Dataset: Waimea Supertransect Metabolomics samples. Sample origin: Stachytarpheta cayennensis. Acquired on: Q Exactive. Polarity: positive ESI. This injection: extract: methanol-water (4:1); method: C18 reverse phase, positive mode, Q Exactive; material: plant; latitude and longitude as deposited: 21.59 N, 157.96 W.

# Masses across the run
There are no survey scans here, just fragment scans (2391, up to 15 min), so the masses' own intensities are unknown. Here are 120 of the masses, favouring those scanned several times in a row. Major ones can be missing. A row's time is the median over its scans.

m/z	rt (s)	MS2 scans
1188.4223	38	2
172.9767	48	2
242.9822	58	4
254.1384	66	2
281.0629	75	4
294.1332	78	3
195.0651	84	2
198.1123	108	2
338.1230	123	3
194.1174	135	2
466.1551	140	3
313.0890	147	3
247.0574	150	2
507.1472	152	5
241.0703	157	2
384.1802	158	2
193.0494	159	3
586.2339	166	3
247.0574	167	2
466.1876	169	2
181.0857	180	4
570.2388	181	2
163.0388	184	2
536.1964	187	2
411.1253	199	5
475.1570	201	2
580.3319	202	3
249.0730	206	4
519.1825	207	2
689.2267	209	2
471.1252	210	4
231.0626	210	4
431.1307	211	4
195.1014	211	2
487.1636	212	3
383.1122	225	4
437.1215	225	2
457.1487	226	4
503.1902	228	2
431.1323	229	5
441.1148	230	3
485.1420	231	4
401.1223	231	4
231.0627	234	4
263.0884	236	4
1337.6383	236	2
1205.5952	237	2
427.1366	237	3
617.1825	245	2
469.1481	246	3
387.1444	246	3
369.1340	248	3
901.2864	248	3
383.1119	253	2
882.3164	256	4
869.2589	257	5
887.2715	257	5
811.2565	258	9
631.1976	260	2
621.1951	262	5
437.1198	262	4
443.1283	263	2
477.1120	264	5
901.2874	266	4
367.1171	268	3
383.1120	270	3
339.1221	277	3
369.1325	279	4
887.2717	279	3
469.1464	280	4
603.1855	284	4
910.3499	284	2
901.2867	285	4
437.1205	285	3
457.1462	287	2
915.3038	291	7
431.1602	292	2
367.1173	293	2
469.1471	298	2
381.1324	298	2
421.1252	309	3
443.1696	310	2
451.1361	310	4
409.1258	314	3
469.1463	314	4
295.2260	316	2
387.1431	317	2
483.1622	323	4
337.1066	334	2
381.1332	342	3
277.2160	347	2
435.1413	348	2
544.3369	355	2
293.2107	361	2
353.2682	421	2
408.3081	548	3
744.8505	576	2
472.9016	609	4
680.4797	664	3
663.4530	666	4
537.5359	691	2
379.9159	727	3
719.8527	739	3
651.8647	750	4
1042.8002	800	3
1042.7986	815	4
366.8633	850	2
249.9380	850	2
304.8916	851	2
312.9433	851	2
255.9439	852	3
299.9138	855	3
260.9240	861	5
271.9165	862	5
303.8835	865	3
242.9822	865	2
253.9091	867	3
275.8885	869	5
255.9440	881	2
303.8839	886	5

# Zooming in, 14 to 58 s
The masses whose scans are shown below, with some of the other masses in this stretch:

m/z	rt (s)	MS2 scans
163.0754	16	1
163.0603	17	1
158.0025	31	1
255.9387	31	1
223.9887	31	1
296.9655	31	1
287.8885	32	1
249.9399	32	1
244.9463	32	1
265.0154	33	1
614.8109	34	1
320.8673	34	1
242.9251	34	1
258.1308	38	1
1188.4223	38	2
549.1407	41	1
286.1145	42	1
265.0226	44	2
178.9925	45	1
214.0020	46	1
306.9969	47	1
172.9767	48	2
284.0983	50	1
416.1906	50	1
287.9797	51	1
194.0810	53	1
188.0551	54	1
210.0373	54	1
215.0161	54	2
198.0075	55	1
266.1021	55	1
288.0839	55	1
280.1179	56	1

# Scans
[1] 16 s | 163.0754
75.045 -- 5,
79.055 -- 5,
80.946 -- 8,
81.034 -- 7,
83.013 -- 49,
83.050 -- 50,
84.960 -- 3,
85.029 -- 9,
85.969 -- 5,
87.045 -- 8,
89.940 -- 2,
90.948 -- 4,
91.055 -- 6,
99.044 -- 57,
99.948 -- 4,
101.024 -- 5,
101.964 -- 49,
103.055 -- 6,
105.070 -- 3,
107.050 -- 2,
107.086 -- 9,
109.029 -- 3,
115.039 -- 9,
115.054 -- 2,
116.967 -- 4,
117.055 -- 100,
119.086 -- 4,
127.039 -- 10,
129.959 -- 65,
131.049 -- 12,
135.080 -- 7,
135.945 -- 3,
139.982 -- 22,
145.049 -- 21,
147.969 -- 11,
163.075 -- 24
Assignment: The ion is C10H11O2+. Much of the strong signal is not assigned to this ion.

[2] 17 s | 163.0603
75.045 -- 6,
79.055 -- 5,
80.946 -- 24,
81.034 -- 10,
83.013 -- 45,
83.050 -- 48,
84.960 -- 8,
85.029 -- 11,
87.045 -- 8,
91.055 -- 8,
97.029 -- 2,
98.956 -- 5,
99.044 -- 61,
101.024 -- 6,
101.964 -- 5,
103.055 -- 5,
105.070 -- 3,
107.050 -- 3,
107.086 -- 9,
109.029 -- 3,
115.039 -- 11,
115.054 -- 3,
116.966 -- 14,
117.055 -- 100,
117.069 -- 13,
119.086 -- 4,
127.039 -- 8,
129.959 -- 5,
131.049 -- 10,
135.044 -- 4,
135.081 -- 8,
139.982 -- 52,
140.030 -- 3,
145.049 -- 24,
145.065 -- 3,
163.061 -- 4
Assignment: The ion is C6H11O5+.
Peak assignments: 75.045 = C3H7O2+ (C3H4O3 lost); 81.034 = C5H5O+; 83.013 = C4H3O2+; 83.050 = C5H7O+ (CH4O4 lost); 85.029 = C4H5O2+ (C2H6O3 lost); 87.045 = C4H7O2+ (C2H4O3 lost); 99.044 = C5H7O2+ (CH2O2 + H2O lost); 101.024 = C4H5O3+ (C2H6O2 lost); 115.039 = C5H7O3+ (CH4O2 lost); 117.055 = C5H9O3+ (CH2O2 lost); 127.039 = C6H7O3+ (2 H2O lost); 145.049 = C6H9O4+ (H2O lost); 163.061 = precursor

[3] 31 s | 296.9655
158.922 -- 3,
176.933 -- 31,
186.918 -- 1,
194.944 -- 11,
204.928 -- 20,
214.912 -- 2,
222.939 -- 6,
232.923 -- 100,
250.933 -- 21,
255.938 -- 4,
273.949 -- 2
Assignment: Likely inorganic or metal-containing ion.

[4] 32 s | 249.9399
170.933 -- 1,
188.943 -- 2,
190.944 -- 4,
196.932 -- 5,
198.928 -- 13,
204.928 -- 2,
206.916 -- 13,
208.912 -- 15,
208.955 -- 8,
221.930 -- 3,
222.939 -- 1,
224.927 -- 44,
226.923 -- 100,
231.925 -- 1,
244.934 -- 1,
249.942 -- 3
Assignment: Likely inorganic or metal-containing ion.

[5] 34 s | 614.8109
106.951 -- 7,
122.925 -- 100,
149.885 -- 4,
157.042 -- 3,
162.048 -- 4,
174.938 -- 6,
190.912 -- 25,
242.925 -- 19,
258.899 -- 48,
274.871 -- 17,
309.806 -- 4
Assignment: Likely inorganic or metal-containing ion.

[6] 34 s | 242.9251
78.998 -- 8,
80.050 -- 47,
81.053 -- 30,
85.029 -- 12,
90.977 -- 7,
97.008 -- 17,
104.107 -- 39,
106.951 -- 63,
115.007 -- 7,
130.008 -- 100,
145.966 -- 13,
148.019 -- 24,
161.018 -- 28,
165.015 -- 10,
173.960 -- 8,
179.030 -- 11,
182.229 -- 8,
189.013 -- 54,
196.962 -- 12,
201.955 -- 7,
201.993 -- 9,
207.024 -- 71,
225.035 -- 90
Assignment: No confident formula. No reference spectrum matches.

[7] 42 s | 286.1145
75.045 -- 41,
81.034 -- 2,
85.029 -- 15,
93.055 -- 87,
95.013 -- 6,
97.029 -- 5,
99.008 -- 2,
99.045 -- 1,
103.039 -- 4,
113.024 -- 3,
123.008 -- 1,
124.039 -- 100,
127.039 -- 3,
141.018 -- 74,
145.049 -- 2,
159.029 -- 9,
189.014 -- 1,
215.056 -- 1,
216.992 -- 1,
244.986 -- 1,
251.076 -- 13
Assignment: Ion formula probably C10H16N5O5+. This ion alone may not settle the call.
Peak assignments: 75.045 = C3H7O2+; 85.029 = C4H5O2+; 93.055 = C3H9O3+; 95.013 = C5H3O2+; 97.029 = C5H5O2+; 124.039 = C6H6NO2+; 141.018 = C6H5O4+; 159.029 = C6H7O5+

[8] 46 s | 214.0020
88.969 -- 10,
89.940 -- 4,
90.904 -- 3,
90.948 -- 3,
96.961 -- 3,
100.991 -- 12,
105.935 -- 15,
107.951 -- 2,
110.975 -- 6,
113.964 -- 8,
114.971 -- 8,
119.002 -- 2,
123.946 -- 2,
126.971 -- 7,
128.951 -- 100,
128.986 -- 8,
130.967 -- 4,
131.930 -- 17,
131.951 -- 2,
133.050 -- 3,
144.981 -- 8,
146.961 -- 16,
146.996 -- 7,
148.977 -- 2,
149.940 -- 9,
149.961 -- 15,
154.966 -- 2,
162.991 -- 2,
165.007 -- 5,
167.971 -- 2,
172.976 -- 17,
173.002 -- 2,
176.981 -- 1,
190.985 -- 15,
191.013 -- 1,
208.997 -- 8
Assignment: Likely inorganic or metal-containing ion.

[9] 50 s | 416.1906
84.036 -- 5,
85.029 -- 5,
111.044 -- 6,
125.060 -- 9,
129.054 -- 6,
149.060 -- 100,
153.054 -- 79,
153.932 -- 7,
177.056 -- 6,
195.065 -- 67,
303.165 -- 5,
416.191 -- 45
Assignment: The ion is C19H30NO9+.
Peak assignments: 85.029 = C4H5O2+; 111.044 = C6H7O2+; 125.060 = C7H9O2+; 129.054 = C6H9O3+; 149.060 = C9H9O2+; 153.054 = C8H9O3+; 177.056 = C10H9O3+; 195.065 = C10H11O4+; 416.191 = precursor

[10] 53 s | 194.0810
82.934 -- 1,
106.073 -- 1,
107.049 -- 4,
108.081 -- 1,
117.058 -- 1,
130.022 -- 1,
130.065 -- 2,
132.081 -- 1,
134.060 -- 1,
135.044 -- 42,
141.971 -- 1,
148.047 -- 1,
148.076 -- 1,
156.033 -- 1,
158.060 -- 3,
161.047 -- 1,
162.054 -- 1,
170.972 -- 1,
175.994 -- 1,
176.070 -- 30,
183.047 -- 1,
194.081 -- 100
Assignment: The ion is C10H12NO3+.
Peak assignments: 107.049 = C7H7O+ (C3H5NO2 lost); 130.065 = C9H8N+ (CH2O2 + H2O lost); 135.044 = C8H7O2+ (C2H5NO lost); 158.060 = C10H8NO+ (2 H2O lost); 176.070 = C10H10NO2+ (H2O lost); 194.081 = precursor

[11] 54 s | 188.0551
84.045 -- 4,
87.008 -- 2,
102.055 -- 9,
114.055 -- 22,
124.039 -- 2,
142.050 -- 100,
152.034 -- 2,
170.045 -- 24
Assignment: The ion is C7H10NO5+.
Chance of each structure for C7H9NO5 [M+H]+: Macpca, O=C(O)CC(=O)NC1(C(=O)O)CC1 0.22; other 0.78
Peak assignments: 84.045 = C4H6NO+; 102.055 = C4H8NO2+ (C3H2O3 lost); 114.055 = C5H8NO2+ (C2H2O3 lost); 142.050 = C6H8NO3+ (CH2O2 lost); 170.045 = C7H8NO4+ (H2O lost)

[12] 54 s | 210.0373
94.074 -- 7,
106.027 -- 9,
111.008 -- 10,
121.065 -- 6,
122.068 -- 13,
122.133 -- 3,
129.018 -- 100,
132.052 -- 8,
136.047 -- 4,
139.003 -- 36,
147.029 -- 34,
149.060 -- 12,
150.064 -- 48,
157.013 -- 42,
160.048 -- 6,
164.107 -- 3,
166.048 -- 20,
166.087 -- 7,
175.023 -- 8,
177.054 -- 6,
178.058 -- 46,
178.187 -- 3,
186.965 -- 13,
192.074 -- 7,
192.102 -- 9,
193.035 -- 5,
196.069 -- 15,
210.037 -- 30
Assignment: The ion is C7H9NNaO5+. Class: Carboxylic acids and derivatives. This ion alone may not settle the call.
Peak assignments: 106.027 = C4H5NNaO+; 111.008 = C5H3O3+ (C2H6NNaO2 lost); 129.018 = C5H5O4+ (C2H4NNaO lost); 147.029 = C5H7O5+ (C2H2NNa lost); 157.013 = C6H5O5+ (CH4NNa lost); 166.048 = C6H9NNaO3+ (CO2 lost); 210.037 = precursor

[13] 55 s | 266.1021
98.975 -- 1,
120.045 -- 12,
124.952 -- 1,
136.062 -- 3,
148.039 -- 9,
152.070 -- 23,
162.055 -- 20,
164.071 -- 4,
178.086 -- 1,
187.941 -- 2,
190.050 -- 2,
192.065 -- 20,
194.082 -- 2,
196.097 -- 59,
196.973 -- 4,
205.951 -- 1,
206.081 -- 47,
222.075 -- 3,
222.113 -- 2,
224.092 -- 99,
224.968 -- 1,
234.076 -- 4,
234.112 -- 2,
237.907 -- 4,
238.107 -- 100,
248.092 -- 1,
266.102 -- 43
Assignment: Likely formula C13H15NO5 ([M+H]+, ion C13H16NO5+).
Peak assignments: 120.045 = C7H6NO+; 148.039 = C8H6NO2+; 152.070 = C8H10NO2+; 162.055 = C9H8NO2+; 192.065 = C10H10NO3+ (C3H6O2 lost); 196.097 = C10H14NO3+ (C3H2O2 lost); 206.081 = C11H12NO3+ (C2H4O2 lost); 224.092 = C11H14NO4+ (C2H2O lost); 238.107 = C12H16NO4+ (CO lost); 266.102 = precursor

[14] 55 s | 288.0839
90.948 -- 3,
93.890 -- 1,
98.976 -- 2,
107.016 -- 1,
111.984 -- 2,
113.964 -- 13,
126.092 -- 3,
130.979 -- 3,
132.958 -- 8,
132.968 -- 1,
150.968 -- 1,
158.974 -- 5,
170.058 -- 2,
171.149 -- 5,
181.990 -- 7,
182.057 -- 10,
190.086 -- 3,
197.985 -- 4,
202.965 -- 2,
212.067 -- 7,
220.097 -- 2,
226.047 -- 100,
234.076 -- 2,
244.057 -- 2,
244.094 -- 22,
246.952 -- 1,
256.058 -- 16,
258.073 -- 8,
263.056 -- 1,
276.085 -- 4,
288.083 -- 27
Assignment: Comes out with scan 13, and the two masses fit one molecule, C13H15NO5, as [M+H]+ there and [M+Na]+ here. That would make the ion C13H15NNaO5+.
Peak assignments: 182.057 = C10H9NNaO+; 226.047 = C11H9NNaO3+ (C2H6O2 lost); 244.094 = C12H15NNaO3+ (CO2 lost); 256.058 = C12H11NNaO4+ (CH4O lost); 288.083 = precursor

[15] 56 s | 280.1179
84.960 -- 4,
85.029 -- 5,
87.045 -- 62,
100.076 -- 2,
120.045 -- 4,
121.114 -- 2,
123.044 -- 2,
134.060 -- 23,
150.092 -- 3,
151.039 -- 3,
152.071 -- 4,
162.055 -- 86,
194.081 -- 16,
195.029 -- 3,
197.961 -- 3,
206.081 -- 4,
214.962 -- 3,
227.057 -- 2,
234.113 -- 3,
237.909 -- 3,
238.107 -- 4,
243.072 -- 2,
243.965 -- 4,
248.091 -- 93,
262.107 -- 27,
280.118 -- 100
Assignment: The ion is C14H18NO5+.
Peak assignments: 85.029 = C4H5O2+; 87.045 = C4H7O2+; 120.045 = C7H6NO+; 134.060 = C8H8NO+; 152.071 = C8H10NO2+; 162.055 = C9H8NO2+; 194.081 = C10H12NO3+ (C4H6O2 lost); 206.081 = C11H12NO3+ (C3H6O2 lost); 238.107 = C12H16NO4+ (C2H2O lost); 248.091 = C13H14NO4+ (CH4O lost); 262.107 = C14H16NO4+ (H2O lost); 280.118 = precursor

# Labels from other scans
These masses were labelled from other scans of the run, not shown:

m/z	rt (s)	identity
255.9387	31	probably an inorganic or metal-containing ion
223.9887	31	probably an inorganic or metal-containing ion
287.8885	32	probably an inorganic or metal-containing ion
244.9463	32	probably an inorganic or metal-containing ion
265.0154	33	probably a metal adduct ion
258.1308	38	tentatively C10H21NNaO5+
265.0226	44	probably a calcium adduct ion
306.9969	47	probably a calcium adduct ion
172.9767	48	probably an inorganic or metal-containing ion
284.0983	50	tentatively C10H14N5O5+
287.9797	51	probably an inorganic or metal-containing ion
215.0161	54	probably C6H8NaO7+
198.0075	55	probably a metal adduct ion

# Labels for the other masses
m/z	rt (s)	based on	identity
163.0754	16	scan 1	probably C10H11O2+ (the spectrum may be mixed)
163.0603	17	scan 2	C6H11O5+
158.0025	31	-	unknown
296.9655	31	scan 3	probably an inorganic or metal-containing ion
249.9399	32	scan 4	probably an inorganic or metal-containing ion
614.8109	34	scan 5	probably an inorganic or metal-containing ion
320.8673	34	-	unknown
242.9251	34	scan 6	unknown
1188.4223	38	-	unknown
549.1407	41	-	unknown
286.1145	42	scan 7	tentatively C10H16N5O5+
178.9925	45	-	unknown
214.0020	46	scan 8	probably an inorganic or metal-containing ion
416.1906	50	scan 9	C19H30NO9+
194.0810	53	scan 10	C10H12NO3+
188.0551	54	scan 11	C7H10NO5+
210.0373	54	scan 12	probably C7H9NNaO5+
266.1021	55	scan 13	probably C13H15NO5 [M+H]+
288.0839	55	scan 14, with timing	probably [M+Na]+ of the molecule that gives 266.1021 (C13H15NO5)
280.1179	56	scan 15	C14H18NO5+

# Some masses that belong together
- At 55 s, 2 masses probably come from one molecule, C13H15NO5: 266.1021 [M+H]+ and 288.0839 [M+Na]+.